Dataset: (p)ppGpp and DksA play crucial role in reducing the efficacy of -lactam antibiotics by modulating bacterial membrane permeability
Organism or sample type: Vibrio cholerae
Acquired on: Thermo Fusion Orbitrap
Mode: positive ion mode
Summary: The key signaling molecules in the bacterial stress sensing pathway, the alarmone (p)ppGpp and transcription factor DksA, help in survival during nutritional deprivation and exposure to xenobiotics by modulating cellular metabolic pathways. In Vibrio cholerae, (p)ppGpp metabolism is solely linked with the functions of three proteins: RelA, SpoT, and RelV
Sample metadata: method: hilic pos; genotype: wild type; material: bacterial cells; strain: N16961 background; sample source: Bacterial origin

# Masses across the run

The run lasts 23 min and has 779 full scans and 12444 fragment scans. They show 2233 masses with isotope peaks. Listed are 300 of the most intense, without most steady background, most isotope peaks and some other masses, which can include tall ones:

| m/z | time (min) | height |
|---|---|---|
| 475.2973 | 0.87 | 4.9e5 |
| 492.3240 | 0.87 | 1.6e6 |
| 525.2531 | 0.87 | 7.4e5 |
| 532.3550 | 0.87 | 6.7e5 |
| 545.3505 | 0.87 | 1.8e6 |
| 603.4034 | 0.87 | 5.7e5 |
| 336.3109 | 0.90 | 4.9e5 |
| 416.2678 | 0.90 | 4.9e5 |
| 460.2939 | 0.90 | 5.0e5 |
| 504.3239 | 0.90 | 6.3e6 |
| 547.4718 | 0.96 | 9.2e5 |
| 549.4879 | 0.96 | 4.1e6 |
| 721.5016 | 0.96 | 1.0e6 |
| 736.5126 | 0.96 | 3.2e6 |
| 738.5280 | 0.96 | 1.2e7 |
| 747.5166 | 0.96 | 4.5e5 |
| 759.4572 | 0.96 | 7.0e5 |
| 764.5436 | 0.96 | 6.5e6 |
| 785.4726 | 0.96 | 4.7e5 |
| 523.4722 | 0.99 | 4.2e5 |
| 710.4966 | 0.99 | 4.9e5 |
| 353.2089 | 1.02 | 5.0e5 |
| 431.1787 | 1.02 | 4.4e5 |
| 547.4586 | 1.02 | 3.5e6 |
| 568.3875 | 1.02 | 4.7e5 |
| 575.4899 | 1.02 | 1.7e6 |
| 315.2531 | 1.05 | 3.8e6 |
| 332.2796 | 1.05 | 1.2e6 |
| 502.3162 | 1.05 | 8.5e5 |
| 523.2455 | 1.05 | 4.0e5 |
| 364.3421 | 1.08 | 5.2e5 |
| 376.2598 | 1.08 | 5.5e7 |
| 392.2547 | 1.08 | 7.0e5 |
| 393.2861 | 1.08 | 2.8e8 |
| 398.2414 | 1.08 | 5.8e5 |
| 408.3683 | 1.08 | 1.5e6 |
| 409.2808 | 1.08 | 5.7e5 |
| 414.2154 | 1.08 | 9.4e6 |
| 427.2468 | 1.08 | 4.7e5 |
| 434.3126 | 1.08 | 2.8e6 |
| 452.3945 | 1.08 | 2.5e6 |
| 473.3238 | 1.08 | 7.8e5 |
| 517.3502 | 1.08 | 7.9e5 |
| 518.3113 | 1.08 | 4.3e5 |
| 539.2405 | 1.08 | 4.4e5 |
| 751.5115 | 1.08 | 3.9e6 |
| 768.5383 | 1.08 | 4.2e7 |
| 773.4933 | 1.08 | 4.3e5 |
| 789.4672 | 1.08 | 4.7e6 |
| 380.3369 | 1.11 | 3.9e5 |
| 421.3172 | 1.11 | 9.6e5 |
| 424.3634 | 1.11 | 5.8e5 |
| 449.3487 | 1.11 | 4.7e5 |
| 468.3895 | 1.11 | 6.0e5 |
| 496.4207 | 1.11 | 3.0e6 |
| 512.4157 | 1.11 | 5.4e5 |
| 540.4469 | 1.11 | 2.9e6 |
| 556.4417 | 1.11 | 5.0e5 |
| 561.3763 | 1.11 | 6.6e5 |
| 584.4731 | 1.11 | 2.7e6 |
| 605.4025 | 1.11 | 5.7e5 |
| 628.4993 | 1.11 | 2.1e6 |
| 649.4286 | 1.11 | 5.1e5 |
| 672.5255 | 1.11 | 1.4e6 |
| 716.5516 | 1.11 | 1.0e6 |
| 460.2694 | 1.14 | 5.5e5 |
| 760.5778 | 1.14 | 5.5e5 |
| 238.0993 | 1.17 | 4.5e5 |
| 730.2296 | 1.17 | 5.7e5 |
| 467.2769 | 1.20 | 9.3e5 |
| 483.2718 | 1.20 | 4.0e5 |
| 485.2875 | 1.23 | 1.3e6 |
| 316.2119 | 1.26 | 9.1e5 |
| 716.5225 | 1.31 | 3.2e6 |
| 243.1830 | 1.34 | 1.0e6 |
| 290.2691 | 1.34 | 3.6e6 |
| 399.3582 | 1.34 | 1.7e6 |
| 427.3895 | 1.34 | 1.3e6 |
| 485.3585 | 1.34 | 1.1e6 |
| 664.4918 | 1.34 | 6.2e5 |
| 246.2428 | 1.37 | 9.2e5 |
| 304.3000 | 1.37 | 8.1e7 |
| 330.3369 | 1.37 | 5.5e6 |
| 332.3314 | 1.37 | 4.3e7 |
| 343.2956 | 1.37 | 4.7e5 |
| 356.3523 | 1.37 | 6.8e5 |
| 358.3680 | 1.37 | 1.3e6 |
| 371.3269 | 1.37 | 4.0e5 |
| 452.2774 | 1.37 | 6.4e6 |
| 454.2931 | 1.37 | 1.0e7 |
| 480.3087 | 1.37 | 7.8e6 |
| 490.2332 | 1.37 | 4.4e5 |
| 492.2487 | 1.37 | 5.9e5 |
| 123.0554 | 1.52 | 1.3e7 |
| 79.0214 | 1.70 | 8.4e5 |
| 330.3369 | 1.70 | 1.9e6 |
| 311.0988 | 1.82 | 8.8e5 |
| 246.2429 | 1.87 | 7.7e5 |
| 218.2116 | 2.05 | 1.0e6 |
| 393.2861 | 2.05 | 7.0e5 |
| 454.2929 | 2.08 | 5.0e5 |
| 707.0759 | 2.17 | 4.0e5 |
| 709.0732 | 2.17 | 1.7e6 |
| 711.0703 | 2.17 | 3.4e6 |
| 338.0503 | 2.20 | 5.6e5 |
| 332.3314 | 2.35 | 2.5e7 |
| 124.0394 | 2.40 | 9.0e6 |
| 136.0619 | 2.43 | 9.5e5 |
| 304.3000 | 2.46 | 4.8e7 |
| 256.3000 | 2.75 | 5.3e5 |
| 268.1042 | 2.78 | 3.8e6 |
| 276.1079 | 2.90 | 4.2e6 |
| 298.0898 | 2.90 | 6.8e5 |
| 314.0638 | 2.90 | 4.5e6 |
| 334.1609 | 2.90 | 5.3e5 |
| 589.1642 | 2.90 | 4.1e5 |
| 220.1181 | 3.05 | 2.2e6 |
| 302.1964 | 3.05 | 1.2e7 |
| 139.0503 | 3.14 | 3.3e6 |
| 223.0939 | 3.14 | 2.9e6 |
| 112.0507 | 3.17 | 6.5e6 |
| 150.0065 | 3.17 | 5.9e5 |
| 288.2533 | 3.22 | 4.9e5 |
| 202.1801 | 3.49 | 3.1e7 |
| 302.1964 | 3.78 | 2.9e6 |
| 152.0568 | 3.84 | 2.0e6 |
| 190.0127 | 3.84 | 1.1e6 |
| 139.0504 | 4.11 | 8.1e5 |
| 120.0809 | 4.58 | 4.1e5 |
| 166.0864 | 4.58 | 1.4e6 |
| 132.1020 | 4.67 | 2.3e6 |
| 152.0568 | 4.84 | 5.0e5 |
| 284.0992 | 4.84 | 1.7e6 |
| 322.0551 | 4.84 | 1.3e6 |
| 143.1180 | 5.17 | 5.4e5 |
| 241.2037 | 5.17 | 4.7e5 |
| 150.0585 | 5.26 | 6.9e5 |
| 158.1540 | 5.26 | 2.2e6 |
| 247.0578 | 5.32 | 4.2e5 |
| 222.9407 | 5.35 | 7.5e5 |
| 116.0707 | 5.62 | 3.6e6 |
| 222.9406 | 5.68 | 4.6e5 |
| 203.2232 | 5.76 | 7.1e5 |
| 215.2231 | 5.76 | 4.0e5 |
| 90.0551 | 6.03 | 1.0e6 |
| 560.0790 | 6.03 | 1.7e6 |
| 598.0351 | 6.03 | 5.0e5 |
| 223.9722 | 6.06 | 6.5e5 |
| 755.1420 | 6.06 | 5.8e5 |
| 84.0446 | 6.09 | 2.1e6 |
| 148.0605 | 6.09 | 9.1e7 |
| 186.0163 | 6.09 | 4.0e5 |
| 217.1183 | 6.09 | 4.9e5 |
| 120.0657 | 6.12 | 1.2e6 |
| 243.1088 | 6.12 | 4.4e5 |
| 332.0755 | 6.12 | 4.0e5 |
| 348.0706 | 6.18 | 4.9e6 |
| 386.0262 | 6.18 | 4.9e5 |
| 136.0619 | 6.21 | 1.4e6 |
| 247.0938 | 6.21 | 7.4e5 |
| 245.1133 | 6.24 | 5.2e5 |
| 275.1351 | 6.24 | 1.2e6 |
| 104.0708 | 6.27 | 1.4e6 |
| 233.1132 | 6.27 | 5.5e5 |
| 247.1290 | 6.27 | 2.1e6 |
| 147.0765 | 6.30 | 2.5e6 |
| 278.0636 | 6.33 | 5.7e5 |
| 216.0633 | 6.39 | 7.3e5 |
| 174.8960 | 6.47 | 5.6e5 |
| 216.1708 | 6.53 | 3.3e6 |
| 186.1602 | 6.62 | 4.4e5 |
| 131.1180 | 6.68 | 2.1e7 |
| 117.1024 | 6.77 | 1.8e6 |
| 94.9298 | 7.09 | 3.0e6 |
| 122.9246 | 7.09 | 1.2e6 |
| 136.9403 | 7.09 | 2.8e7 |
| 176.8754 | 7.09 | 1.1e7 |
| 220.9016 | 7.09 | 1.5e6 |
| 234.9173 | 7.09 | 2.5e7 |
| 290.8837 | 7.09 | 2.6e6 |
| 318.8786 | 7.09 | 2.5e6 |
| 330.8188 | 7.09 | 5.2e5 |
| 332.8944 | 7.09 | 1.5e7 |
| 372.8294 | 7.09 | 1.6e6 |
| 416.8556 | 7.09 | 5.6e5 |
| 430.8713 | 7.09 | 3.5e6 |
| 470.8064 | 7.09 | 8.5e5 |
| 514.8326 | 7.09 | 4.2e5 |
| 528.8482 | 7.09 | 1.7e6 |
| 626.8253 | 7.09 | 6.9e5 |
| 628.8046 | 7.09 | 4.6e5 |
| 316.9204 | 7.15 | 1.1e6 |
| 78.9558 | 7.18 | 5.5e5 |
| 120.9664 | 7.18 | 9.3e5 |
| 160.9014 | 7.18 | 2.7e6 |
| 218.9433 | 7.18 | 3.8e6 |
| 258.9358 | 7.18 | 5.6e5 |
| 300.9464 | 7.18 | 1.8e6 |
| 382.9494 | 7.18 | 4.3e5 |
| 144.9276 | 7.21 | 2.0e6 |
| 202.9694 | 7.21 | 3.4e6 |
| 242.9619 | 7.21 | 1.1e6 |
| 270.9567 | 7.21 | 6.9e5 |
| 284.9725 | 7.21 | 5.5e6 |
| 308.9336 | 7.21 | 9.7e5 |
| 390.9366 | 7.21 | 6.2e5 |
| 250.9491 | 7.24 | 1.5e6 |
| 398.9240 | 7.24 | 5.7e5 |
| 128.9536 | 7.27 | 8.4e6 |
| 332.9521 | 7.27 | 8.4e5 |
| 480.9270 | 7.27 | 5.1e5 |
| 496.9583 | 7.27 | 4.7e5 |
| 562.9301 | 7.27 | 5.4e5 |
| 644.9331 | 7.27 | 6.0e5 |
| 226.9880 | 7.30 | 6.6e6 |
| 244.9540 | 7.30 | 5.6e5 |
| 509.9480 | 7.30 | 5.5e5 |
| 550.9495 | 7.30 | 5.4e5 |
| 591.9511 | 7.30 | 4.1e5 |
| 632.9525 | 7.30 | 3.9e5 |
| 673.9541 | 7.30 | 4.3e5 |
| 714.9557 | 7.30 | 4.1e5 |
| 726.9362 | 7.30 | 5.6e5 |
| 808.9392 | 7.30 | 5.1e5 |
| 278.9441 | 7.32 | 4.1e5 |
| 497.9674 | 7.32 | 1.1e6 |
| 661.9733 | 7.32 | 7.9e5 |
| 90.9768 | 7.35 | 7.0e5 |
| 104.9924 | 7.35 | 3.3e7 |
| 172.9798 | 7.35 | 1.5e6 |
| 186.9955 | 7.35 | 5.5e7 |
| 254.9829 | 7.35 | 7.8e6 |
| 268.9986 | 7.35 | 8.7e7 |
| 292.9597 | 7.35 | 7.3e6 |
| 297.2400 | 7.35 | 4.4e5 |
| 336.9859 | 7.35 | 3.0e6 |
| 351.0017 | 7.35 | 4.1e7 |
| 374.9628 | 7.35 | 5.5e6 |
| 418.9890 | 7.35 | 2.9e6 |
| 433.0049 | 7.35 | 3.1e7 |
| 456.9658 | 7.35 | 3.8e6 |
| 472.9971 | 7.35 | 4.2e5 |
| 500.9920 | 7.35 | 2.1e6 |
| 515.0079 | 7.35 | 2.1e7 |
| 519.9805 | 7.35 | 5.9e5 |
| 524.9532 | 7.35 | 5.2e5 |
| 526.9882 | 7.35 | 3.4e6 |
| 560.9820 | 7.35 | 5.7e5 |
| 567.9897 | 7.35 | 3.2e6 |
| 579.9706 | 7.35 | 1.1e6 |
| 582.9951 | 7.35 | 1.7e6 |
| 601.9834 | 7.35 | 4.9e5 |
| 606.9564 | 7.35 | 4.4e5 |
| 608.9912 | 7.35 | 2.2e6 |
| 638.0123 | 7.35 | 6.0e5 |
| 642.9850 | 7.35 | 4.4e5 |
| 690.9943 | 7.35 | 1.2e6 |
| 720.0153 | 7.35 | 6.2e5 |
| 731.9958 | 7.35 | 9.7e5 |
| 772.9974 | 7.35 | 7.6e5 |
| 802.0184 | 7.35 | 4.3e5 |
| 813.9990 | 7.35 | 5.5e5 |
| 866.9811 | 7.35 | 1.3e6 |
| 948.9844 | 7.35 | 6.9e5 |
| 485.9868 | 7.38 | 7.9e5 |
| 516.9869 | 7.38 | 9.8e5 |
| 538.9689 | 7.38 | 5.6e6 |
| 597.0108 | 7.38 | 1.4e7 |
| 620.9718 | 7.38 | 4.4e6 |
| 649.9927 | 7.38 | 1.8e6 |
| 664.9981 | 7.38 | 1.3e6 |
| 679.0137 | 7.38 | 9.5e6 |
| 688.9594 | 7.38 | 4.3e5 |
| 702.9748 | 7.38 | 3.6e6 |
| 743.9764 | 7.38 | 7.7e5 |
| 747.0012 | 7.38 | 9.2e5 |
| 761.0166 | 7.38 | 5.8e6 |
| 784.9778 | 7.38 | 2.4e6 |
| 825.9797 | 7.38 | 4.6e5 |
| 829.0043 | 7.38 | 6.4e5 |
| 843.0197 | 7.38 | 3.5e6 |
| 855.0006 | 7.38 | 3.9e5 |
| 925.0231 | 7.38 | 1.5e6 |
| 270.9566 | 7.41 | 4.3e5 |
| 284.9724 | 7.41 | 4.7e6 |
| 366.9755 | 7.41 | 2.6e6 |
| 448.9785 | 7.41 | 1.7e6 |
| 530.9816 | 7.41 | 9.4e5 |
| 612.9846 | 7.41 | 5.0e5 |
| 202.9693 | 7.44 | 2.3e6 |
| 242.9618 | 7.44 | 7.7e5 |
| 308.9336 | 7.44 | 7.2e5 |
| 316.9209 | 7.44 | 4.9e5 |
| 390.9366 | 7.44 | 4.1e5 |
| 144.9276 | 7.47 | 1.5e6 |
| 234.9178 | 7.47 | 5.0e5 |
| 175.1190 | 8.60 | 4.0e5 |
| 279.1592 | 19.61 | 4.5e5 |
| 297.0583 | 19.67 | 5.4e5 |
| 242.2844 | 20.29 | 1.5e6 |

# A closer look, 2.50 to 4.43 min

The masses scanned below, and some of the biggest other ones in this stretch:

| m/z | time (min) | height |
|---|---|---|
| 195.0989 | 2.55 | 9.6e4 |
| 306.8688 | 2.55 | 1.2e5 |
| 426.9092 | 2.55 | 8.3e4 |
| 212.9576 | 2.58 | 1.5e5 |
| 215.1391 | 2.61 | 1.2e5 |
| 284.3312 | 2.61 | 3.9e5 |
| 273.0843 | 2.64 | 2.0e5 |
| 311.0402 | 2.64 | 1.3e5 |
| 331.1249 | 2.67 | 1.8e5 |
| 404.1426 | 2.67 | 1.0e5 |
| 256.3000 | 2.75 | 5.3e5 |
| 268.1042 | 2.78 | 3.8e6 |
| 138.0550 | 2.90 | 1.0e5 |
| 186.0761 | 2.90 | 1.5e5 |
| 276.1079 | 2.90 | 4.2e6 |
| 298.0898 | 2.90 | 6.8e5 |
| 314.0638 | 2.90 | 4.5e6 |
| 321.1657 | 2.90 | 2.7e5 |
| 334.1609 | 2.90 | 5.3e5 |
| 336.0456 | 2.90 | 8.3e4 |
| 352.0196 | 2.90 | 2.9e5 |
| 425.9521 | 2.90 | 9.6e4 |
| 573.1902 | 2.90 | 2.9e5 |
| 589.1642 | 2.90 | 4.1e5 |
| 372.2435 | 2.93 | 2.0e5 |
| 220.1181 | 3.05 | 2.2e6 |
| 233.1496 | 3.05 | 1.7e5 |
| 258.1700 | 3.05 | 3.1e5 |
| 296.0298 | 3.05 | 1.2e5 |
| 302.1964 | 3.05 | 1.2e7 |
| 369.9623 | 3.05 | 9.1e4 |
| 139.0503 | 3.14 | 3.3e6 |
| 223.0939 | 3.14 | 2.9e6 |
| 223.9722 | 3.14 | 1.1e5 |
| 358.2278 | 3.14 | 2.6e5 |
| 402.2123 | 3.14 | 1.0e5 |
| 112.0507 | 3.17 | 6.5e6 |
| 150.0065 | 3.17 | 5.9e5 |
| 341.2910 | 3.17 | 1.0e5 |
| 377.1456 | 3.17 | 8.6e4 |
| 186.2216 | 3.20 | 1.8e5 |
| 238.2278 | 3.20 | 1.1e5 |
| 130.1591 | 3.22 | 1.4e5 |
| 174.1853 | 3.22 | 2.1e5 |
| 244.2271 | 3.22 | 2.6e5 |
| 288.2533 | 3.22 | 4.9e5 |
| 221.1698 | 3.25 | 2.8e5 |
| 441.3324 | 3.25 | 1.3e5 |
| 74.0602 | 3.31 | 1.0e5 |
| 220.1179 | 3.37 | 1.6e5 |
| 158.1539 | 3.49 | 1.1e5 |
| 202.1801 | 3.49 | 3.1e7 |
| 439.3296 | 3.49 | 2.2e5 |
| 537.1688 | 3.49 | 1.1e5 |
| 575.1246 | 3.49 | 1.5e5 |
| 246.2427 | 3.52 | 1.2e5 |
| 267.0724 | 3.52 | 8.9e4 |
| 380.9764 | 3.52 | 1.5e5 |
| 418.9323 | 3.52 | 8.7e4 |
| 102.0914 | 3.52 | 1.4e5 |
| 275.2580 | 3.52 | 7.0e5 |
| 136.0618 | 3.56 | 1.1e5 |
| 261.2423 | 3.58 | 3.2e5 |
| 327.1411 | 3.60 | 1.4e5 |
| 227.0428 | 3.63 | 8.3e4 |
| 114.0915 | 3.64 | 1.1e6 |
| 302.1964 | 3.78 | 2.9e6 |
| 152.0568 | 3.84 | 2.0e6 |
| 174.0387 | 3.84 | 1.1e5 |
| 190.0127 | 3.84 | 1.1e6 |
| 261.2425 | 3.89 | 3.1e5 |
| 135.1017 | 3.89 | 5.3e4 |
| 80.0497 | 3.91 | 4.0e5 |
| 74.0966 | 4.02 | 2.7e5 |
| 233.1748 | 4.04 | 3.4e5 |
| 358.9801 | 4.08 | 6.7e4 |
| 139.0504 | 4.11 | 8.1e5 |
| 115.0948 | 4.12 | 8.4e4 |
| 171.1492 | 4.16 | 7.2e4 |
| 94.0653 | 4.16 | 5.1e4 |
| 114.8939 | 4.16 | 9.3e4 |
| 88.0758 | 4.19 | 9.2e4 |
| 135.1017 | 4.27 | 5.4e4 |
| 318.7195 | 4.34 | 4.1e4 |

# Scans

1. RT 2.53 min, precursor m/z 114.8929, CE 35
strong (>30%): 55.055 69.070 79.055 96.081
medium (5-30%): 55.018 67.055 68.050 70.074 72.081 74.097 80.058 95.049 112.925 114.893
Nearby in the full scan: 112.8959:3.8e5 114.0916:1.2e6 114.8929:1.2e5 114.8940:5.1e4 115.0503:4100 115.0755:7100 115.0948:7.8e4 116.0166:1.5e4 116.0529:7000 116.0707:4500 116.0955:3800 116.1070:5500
No confident match or formula. The spectrum may be mixed.

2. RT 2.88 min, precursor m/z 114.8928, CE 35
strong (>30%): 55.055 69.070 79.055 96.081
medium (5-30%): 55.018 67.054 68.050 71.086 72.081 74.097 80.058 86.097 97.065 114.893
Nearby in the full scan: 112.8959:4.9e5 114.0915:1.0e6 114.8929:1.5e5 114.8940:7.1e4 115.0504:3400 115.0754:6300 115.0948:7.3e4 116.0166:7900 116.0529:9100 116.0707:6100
No confident match or formula. The spectrum may be mixed.

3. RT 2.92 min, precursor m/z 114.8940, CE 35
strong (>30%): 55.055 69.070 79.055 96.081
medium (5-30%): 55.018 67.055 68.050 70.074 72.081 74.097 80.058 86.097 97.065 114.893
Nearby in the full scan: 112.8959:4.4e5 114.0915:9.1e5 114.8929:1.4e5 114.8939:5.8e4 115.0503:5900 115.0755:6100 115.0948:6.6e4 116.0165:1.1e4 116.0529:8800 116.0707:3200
Unassigned. The spectrum may be mixed.

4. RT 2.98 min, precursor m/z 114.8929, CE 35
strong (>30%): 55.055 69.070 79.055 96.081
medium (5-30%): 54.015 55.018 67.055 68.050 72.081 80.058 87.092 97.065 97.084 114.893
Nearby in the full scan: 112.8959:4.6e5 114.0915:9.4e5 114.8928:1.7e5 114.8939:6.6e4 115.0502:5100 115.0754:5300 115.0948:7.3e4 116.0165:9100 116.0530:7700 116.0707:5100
Unassigned.

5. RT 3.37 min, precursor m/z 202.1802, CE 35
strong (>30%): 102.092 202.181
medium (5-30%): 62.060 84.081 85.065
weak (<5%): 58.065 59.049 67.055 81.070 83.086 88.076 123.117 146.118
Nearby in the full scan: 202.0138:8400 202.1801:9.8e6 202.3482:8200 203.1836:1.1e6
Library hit: 4-Hydroxy-1-(2-hydroxyethyl)-2,2,6,6-tetramethylpiperidine; C11H23NO2; [M+H]+; CC1(C)CC(O)CC(C)(C)N1CCO. No standard was run, so an isomer is possible.
Annotated peaks: 59.049: C3H7O+; 62.060: C2H8NO+; 67.055: C5H7+; 81.070: C6H9+; 83.086: C6H11+; 84.081: C5H10N+ tetrahydropyridinium (piperidine type); 85.065: C5H9O+; 88.076: C4H10NO+; 102.092: C5H12NO+; 123.117: C9H15+; 146.118: C7H16NO2+ loss of C4H8; 202.181: C11H24NO2+ (precursor)

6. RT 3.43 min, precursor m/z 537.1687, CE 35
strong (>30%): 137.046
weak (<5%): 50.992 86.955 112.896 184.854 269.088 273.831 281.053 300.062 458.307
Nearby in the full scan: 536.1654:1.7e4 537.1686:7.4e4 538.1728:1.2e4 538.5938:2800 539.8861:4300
Ion formula C20H25N8O10+; adduct and structure open. Likely class: Purine nucleosides.
Annotated peaks: 137.046: C5H5N4O+

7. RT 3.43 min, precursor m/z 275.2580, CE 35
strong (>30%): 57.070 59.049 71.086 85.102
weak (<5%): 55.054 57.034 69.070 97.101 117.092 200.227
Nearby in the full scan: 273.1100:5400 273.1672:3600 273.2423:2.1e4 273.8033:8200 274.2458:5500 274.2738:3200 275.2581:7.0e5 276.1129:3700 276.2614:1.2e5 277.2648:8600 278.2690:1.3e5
C16H35O3+; most likely C16H34O3 as [M+H]+. No structure assigned.
Chance of each structure for C16H34O3 [M+H]+: 0.11 1-(1-decoxypropan-2-yloxy)propan-2-ol, CCCCCCCCCCOCC(C)OCC(C)O; 0.08 CC(C)CCCC(C)CCOCC(C)OCC(C)O (in silico); 0.81 none of these
Annotated peaks: 57.070: C4H9+; 59.049: C3H7O+; 71.086: C5H11+; 85.102: C6H13+

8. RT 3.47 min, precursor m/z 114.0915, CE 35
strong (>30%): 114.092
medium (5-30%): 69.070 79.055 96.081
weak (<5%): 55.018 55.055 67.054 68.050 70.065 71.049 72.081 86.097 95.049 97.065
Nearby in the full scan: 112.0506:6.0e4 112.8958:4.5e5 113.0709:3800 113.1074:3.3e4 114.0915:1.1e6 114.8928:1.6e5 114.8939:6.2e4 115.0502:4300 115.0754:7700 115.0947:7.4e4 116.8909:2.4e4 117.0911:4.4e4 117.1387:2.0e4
Ion formula C6H12NO+; adduct and structure open.
Annotated peaks: 55.018: C3H3O+ loss of C3H9N; 55.055: C4H7+ loss of C2H5NO; 67.054: C5H7+ loss of CH5NO; 68.050: C4H6N+ loss of C2H6O; 69.070: C5H9+ loss of CH3NO; 70.065: C4H8N+ loss of C2H4O; 71.049: C4H7O+ loss of C2H5N; 72.081: C4H10N+ loss of C2H2O; 79.055: C6H7+ loss of H2O + NH3; 86.097: C5H12N+ loss of CO; 96.081: C6H10N+ loss of H2O; 97.065: C6H9O+ loss of NH3; 114.092: C6H12NO+ (precursor)

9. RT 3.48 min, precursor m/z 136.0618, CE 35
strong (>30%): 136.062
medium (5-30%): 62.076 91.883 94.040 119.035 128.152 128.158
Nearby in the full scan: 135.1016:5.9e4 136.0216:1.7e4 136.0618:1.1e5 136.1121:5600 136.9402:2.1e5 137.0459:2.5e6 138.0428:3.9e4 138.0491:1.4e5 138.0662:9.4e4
Ion formula C5H6N5+; adduct and structure open. Likely class: Imidazopyrimidines.
Annotated peaks: 94.040: C4H4N3+ loss of CH2N2; 119.035: C5H3N4+ loss of NH3; 136.062: C5H6N5+ (precursor)

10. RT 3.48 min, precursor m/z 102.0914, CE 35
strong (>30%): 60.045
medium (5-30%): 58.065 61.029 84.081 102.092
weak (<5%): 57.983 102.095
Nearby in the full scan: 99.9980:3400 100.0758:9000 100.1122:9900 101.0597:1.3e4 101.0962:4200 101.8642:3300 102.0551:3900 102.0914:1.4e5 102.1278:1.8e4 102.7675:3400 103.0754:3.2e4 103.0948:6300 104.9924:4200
Ion formula C5H12NO+; adduct and structure open. Possibly formed in the source.
Annotated peaks: 58.065: C3H8N+ loss of C2H4O; 60.045: C2H6NO+ loss of C3H6; 84.081: C5H10N+ loss of H2O; 102.092: C5H12NO+ (precursor)

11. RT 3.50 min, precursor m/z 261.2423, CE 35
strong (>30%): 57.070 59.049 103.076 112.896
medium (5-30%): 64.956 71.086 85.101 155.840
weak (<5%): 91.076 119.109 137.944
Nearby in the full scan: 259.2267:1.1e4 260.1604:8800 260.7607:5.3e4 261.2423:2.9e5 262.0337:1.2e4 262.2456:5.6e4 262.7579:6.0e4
C15H33O3+; most likely C15H32O3 as [M+H]+. No structure assigned. Likely class: Organooxygen compounds.
Chance of each structure for C15H32O3 [M+H]+: 0.45 1-[2-(2-methoxyethoxy)ethoxy]decane, CCCCCCCCCCOCCOCCOC; 0.55 none of these
Annotated peaks: 57.070: C4H9+; 59.049: C3H7O+; 71.086: C5H11+; 85.101: C6H13+; 91.076: C4H11O2+; 103.076: C5H11O2+

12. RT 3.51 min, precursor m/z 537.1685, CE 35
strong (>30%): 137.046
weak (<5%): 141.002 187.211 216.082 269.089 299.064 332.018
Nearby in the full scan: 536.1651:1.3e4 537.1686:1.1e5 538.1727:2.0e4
Ion formula C20H25N8O10+; adduct and structure open. Likely class: Purine nucleosides.
Annotated peaks: 137.046: C5H5N4O+

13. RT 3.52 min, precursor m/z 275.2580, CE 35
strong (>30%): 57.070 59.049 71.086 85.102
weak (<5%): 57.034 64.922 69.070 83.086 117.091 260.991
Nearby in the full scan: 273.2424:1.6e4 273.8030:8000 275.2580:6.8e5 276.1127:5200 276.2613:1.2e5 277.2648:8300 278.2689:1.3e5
C16H35O3+; most likely C16H34O3 as [M+H]+. No structure assigned.
Chance of each structure for C16H34O3 [M+H]+: 0.11 1-(1-decoxypropan-2-yloxy)propan-2-ol, CCCCCCCCCCOCC(C)OCC(C)O; 0.08 CC(C)CCCC(C)CCOCC(C)OCC(C)O (in silico); 0.81 none of these
Annotated peaks: 57.070: C4H9+; 59.049: C3H7O+; 69.070: C5H9+; 71.086: C5H11+; 85.102: C6H13+; 117.091: C6H13O2+

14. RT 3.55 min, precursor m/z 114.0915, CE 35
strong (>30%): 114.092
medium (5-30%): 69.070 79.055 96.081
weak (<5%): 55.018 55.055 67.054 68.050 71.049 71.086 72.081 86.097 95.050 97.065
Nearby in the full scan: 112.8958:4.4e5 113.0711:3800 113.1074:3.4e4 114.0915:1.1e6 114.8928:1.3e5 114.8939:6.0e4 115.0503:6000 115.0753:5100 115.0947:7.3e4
Ion formula C6H12NO+; adduct and structure open.
Annotated peaks: 55.018: C3H3O+ loss of C3H9N; 55.055: C4H7+ loss of C2H5NO; 67.054: C5H7+ loss of CH5NO; 68.050: C4H6N+ loss of C2H6O; 69.070: C5H9+ loss of CH3NO; 71.049: C4H7O+ loss of C2H5N; 71.086: C5H11+ loss of HNCO; 72.081: C4H10N+ loss of C2H2O; 79.055: C6H7+ loss of H2O + NH3; 86.097: C5H12N+ loss of CO; 96.081: C6H10N+ loss of H2O; 97.065: C6H9O+ loss of NH3; 114.092: C6H12NO+ (precursor)

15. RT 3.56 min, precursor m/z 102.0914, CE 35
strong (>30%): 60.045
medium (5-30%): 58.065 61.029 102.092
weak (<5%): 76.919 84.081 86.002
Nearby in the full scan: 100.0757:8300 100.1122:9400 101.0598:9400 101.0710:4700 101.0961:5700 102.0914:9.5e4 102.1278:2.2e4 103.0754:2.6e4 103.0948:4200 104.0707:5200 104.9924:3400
Ion formula C5H12NO+; adduct and structure open. Possibly formed in the source.
Annotated peaks: 58.065: C3H8N+ loss of C2H4O; 60.045: C2H6NO+ loss of C3H6; 102.092: C5H12NO+ (precursor)

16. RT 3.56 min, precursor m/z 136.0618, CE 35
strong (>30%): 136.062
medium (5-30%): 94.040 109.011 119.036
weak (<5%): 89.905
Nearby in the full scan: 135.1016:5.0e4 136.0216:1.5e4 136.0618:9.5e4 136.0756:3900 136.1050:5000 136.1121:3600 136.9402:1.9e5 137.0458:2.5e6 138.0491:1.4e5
Ion formula C5H6N5+; adduct and structure open.
Annotated peaks: 94.040: C4H4N3+ loss of CH2N2; 119.036: C5H3N4+ loss of NH3; 136.062: C5H6N5+ (precursor)

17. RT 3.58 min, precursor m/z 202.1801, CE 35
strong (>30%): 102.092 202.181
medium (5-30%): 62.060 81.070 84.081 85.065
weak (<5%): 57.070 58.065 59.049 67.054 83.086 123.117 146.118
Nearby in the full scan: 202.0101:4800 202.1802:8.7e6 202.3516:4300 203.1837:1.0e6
Level 2: 4-Hydroxy-1-(2-hydroxyethyl)-2,2,6,6-tetramethylpiperidine | C11H23NO2 | [M+H]+ | CC1(C)CC(O)CC(C)(C)N1CCO Regioisomers cannot be ruled out by MS2.
Annotated peaks: 57.070: C4H9+; 58.065: C3H8N+; 59.049: C3H7O+; 62.060: C2H8NO+; 67.054: C5H7+; 81.070: C6H9+; 83.086: C6H11+; 84.081: C5H10N+ tetrahydropyridinium (piperidine type); 85.065: C5H9O+; 102.092: C5H12NO+; 123.117: C9H15+; 146.118: C7H16NO2+ loss of C4H8; 202.181: C11H24NO2+ (precursor)

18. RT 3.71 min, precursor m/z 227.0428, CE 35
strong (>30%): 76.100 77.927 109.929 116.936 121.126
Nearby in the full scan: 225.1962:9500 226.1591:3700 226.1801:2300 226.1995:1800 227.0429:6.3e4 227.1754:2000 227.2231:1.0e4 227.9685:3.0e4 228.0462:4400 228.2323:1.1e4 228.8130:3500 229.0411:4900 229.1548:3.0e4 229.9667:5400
Ion formula C7H12KN2O4+; adduct and structure open. This ion alone may not settle the call. Some main peaks are unassigned, so the spectrum may be mixed.

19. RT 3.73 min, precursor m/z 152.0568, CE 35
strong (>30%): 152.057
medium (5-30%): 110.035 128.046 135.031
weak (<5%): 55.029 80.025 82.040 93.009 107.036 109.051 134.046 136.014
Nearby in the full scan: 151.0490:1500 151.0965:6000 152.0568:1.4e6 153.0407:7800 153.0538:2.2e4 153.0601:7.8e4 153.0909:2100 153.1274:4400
guanine, C5H5N5O, [M+H]+, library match (level 2). SMILES Nc1nc2nc[nH]c2c(=O)[nH]1.
Annotated peaks: 109.051: C4H5N4+ loss of HNCO; 110.035: C4H4N3O+ loss of CH2N2; 134.046: C5H4N5+ loss of H2O; 135.031: C5H3N4O+ loss of NH3; 152.057: C5H6N5O+ (precursor)

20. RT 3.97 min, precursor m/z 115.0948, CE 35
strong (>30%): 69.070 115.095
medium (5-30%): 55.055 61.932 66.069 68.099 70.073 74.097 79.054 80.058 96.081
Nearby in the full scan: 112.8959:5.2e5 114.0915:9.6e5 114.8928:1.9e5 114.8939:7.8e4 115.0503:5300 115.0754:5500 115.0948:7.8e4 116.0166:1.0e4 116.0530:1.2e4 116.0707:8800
[M+H]+ of C6H11NO; best candidate, uncertain: Caprolactam, OC1=NCCCCC1. What was isolated is the M+1 isotope of that ion. The spectrum may be mixed.

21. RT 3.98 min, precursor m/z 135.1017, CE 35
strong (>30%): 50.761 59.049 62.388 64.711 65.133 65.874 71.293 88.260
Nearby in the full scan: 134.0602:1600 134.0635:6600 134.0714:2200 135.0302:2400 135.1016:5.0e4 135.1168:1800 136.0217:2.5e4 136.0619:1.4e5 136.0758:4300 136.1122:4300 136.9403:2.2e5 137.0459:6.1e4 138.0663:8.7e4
Ion formula C6H15O3+; adduct and structure open. A better scan would help confirm this. Some main peaks are unassigned, so the spectrum may be mixed.

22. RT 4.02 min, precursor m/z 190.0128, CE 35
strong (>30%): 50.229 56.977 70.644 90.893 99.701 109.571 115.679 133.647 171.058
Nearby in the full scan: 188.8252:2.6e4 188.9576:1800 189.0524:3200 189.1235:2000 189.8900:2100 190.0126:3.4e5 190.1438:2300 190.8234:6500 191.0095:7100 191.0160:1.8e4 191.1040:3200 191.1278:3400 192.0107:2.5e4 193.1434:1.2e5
This mass peaks at the same time as that of scan 19, and together they fit one molecule, C5H5N5O, as [M+H]+ there and [M+K]+ here. So this ion is probably C5H5KN5O+.

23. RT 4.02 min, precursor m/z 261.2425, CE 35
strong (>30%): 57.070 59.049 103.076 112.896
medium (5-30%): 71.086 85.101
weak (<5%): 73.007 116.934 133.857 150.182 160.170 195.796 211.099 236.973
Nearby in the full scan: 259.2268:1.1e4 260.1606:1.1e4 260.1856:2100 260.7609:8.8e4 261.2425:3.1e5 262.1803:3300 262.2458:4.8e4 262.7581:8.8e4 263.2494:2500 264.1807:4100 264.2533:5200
C15H33O3+; most likely C15H32O3 as [M+H]+. No structure assigned. Likely class: Organooxygen compounds.
Chance of each structure for C15H32O3 [M+H]+: 0.45 1-[2-(2-methoxyethoxy)ethoxy]decane, CCCCCCCCCCOCCOCCOC; 0.55 none of these
Annotated peaks: 57.070: C4H9+; 59.049: C3H7O+; 71.086: C5H11+; 85.101: C6H13+; 103.076: C5H11O2+

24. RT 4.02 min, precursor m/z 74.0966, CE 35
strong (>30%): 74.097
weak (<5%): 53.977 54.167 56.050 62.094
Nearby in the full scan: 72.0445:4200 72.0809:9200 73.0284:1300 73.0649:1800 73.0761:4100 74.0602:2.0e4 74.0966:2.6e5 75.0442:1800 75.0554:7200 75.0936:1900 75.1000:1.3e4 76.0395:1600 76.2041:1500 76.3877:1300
Tentative composition C4H12N+.

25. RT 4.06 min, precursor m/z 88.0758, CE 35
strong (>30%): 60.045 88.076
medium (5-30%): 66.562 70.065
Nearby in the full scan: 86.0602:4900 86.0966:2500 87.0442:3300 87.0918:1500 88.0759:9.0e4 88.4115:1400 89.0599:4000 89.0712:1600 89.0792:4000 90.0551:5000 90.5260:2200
C4H10NO+; most likely C4H9NO as [M+H]+. No structure assigned.
Chance of each structure for C4H9NO [M+H]+: 0.27 N-ethylacetamide, CCNC(C)=O; 0.08 Butyramide, CCCC(N)=O; 0.65 none of these
Annotated peaks: 60.045: C2H6NO+ loss of C2H4; 70.065: C4H8N+ loss of H2O; 88.076: C4H10NO+ (precursor)

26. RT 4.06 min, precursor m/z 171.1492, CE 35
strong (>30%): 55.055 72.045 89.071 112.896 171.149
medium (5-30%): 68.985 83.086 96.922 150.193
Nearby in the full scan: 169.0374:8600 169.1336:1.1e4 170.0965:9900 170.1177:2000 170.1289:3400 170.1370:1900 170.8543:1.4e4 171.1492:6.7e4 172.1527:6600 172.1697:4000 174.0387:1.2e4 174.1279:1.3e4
[M+H]+ of C9H18N2O; best candidate, uncertain: 3-Cyclohexyl-1,1-dimethylurea, CN(C)C(=O)NC1CCCCC1.
Chance of each structure for C9H18N2O [M+H]+: 0.59 3-Cyclohexyl-1,1-dimethylurea, CN(C)C(=O)NC1CCCCC1; 0.05 N,N,4,4,6-pentamethyl-5,6-dihydro-1,3-oxazin-2-amine, CC1CC(C)(C)N=C(N(C)C)O1; 0.36 none of these
Annotated peaks: 55.055: C4H7+; 72.045: C3H6NO+ loss of C6H13N; 83.086: C6H11+ loss of C3H8N2O; 89.071: C3H9N2O+ loss of C6H10; 171.149: C9H19N2O+ (precursor)

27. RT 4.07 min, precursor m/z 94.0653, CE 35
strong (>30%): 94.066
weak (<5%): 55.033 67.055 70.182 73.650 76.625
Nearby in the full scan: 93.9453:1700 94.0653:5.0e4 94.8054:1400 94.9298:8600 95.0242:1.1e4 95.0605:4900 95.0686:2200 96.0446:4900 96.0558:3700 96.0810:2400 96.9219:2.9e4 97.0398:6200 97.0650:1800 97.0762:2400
Ion formula C6H8N+; adduct and structure open. A better scan would help confirm this.

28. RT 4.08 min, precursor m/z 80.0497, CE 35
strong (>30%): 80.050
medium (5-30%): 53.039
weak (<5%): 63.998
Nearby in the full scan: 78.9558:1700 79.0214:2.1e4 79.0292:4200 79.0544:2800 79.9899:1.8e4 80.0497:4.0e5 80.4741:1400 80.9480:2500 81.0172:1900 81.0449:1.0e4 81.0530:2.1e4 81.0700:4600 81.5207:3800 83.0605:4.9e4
Ion formula C5H6N+; adduct and structure open. Possibly formed in the source.
Annotated peaks: 53.039: C4H5+ loss of HCN; 80.050: C5H6N+ (precursor)

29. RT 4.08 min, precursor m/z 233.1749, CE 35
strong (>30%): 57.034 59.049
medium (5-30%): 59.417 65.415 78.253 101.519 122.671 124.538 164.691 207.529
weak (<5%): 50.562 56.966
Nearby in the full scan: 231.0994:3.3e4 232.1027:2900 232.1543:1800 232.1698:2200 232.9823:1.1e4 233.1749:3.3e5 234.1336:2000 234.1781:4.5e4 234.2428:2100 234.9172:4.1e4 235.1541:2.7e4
Ion formula C12H25O4+; adduct and structure open.
Chance of each structure: 0.04 CC=COCC(C)OCC(C)OCC(C)O as [M+H]+; 0.04 CC=COC(C)COCC(C)OCC(C)O as [M+H]+ (in silico); 0.04 Tetrapropylene glycol, CC(O)COC(C)COC(C)COC(C)CO as [M+H-H2O]+; 0.03 3-[3-(3-prop-2-enoxypropoxy)propoxy]propan-1-ol, C=CCOCCCOCCCOCCCO as [M+H]+; 0.85 none of these
Annotated peaks: 57.034: C3H5O+; 59.049: C3H7O+

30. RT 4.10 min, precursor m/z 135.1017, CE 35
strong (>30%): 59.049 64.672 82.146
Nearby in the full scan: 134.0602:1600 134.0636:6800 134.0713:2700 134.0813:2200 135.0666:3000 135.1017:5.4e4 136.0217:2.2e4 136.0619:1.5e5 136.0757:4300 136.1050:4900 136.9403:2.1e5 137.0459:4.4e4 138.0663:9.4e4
Ion formula C6H15O3+; adduct and structure open. A better scan would help confirm this. Some main peaks are unassigned, so the spectrum may be mixed.

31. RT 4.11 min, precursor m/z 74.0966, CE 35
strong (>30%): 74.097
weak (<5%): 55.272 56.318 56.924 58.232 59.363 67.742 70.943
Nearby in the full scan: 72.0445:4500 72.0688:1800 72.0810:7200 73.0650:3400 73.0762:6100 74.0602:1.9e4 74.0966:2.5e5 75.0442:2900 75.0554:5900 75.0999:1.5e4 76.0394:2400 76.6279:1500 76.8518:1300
Tentative composition C4H12N+. A better scan would help confirm this.

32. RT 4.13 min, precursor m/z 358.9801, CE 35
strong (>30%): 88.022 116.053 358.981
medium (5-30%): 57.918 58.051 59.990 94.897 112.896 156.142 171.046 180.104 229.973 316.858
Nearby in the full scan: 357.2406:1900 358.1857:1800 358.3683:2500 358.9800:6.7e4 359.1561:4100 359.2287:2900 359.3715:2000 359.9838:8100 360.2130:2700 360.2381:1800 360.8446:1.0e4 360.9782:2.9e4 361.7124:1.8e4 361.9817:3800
Probably not a sample metabolite as such: aluminium adduct ion, AlC15H8O7S+.

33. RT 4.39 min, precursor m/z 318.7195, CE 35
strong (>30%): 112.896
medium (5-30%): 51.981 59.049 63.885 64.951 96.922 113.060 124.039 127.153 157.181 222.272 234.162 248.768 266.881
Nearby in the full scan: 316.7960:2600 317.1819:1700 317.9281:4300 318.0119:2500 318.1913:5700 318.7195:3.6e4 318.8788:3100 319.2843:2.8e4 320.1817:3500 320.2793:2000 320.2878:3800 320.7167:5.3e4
Low-mass fragments fit 113.060 C6H9O2+, 59.049 C3H7O+. The spectrum may be mixed.

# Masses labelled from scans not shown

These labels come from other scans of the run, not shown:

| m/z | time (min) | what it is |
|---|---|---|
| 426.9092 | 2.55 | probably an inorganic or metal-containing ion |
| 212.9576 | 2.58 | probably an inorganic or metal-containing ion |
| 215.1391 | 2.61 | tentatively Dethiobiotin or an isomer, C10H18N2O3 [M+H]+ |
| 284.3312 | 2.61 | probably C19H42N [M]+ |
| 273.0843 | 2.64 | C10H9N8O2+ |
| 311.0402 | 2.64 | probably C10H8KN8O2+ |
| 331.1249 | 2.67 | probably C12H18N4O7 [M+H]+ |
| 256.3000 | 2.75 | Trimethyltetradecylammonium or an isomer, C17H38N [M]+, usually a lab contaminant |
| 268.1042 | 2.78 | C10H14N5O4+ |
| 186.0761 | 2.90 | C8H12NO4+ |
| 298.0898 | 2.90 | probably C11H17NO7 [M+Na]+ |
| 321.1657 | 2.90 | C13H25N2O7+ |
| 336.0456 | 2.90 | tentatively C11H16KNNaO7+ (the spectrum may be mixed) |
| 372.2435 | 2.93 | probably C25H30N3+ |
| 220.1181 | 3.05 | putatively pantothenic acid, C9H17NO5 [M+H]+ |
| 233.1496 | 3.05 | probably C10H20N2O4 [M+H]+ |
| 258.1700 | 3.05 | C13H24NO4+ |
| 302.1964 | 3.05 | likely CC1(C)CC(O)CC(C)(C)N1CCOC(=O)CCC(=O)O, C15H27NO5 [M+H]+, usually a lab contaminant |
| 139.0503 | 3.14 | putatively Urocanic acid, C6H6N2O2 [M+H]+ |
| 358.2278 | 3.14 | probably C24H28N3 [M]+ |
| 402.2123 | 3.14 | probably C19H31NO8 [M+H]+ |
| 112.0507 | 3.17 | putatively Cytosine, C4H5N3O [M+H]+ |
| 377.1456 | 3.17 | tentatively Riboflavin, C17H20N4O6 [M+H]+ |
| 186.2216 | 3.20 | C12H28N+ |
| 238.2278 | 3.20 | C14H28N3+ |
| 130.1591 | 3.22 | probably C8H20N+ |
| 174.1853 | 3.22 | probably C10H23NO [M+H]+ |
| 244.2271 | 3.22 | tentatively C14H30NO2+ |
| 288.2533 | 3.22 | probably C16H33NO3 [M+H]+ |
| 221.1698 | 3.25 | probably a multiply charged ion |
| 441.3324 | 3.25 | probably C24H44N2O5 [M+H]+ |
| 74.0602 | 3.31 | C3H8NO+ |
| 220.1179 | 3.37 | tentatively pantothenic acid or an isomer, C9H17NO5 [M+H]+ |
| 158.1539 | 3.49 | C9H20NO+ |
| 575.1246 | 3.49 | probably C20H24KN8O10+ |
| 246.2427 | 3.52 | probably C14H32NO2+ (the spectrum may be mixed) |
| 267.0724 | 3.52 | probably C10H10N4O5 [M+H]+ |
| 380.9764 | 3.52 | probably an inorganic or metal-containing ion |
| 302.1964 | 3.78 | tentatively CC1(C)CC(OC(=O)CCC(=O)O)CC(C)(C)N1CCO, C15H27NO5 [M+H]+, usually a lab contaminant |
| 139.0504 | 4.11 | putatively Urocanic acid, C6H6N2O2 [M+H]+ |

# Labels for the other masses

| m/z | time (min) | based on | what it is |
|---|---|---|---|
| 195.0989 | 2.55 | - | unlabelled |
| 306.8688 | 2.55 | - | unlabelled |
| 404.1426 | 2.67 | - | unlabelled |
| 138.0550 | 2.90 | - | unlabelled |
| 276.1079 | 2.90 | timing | probably [M+H]+ of the molecule that gives 298.0898 (C11H17NO7) |
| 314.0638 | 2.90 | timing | probably [M+K]+ of the molecule that gives 298.0898 (C11H17NO7) |
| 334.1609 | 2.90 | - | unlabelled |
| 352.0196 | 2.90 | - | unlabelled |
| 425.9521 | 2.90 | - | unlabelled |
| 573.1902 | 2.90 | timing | probably [2M+Na]+ of the molecule that gives 298.0898 (C11H17NO7) |
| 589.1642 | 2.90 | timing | probably [2M+K]+ of the molecule that gives 298.0898 (C11H17NO7) |
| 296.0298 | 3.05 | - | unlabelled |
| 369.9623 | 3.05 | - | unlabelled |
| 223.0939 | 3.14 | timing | probably [2M+H]+ of the molecule that gives 112.0507 (putatively Cytosine) |
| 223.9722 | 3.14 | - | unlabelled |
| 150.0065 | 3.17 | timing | probably [M+K]+ of the molecule that gives 112.0507 (putatively Cytosine) |
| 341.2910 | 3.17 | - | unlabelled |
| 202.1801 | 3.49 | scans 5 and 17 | putatively 4-Hydroxy-1-(2-hydroxyethyl)-2,2,6,6-tetramethylpiperidine, C11H23NO2 [M+H]+, usually a lab contaminant |
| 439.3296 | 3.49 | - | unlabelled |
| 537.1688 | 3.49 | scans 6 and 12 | C20H25N8O10+ |
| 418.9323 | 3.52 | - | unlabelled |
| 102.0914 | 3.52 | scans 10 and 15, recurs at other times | C5H12NO+ (perhaps background, or a peak's tail) |
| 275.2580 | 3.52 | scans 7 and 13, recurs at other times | probably C16H34O3 [M+H]+ (perhaps background, or a peak's tail) |
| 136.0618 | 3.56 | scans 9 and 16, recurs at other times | C5H6N5+ (perhaps background, or a peak's tail) |
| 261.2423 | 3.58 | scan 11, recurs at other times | probably C15H32O3 [M+H]+ (perhaps background, or a peak's tail) |
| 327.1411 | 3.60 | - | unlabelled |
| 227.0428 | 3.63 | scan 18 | probably C7H12KN2O4+ (the spectrum may be mixed) |
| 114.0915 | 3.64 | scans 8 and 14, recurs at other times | C6H12NO+ (perhaps background, or a peak's tail) |
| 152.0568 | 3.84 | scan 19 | putatively guanine, C5H5N5O [M+H]+ |
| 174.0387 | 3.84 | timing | probably [M+Na]+ of the molecule that gives 152.0568 (putatively guanine) |
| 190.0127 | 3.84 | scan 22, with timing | probably [M+K]+ of the molecule that gives 152.0568 (putatively guanine) |
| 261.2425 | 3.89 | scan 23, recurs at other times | probably C15H32O3 [M+H]+ (perhaps background, or a peak's tail) |
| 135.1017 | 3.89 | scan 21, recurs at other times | probably C6H15O3+ (the spectrum may be mixed) (perhaps background, or a peak's tail) |
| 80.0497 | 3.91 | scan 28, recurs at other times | C5H6N+ (perhaps background, or a peak's tail) |
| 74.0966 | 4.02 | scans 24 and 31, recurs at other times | tentatively C4H12N+ (perhaps background, or a peak's tail) |
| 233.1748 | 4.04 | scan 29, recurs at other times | C12H25O4+ (perhaps background, or a peak's tail) |
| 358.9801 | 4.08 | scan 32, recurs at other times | probably an aluminium adduct ion (perhaps background, or a peak's tail) |
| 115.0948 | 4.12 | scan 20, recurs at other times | perhaps an isotope peak of C6H12NO+ (perhaps background, or a peak's tail) |
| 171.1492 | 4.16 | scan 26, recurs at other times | tentatively 3-Cyclohexyl-1,1-dimethylurea, C9H18N2O [M+H]+ (perhaps background, or a peak's tail) |
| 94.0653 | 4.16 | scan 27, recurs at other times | probably C6H8N+ (perhaps background, or a peak's tail) |
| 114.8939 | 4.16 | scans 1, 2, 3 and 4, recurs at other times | unlabelled (perhaps background, or a peak's tail) |
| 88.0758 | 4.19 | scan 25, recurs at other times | probably C4H9NO [M+H]+ (perhaps background, or a peak's tail) |
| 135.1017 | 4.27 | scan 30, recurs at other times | probably C6H15O3+ (the spectrum may be mixed) (perhaps background, or a peak's tail) |
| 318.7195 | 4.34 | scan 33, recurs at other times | unlabelled (perhaps background, or a peak's tail) |

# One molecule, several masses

- At 2.90 min, 5 masses probably come from one molecule, C11H17NO7: 298.0898 [M+Na]+, 276.1079 [M+H]+, 314.0638 [M+K]+, 573.1902 [2M+Na]+ and 589.1642 [2M+K]+.
- At 3.17 min, 3 masses probably come from one molecule, putatively Cytosine (C4H5N3O): 112.0507 [M+H]+, 150.0065 [M+K]+ and 223.0939 [2M+H]+.
- At 3.84 min, 3 masses probably come from one molecule, putatively guanine (C5H5N5O): 152.0568 [M+H]+, 174.0387 [M+Na]+ and 190.0127 [M+K]+.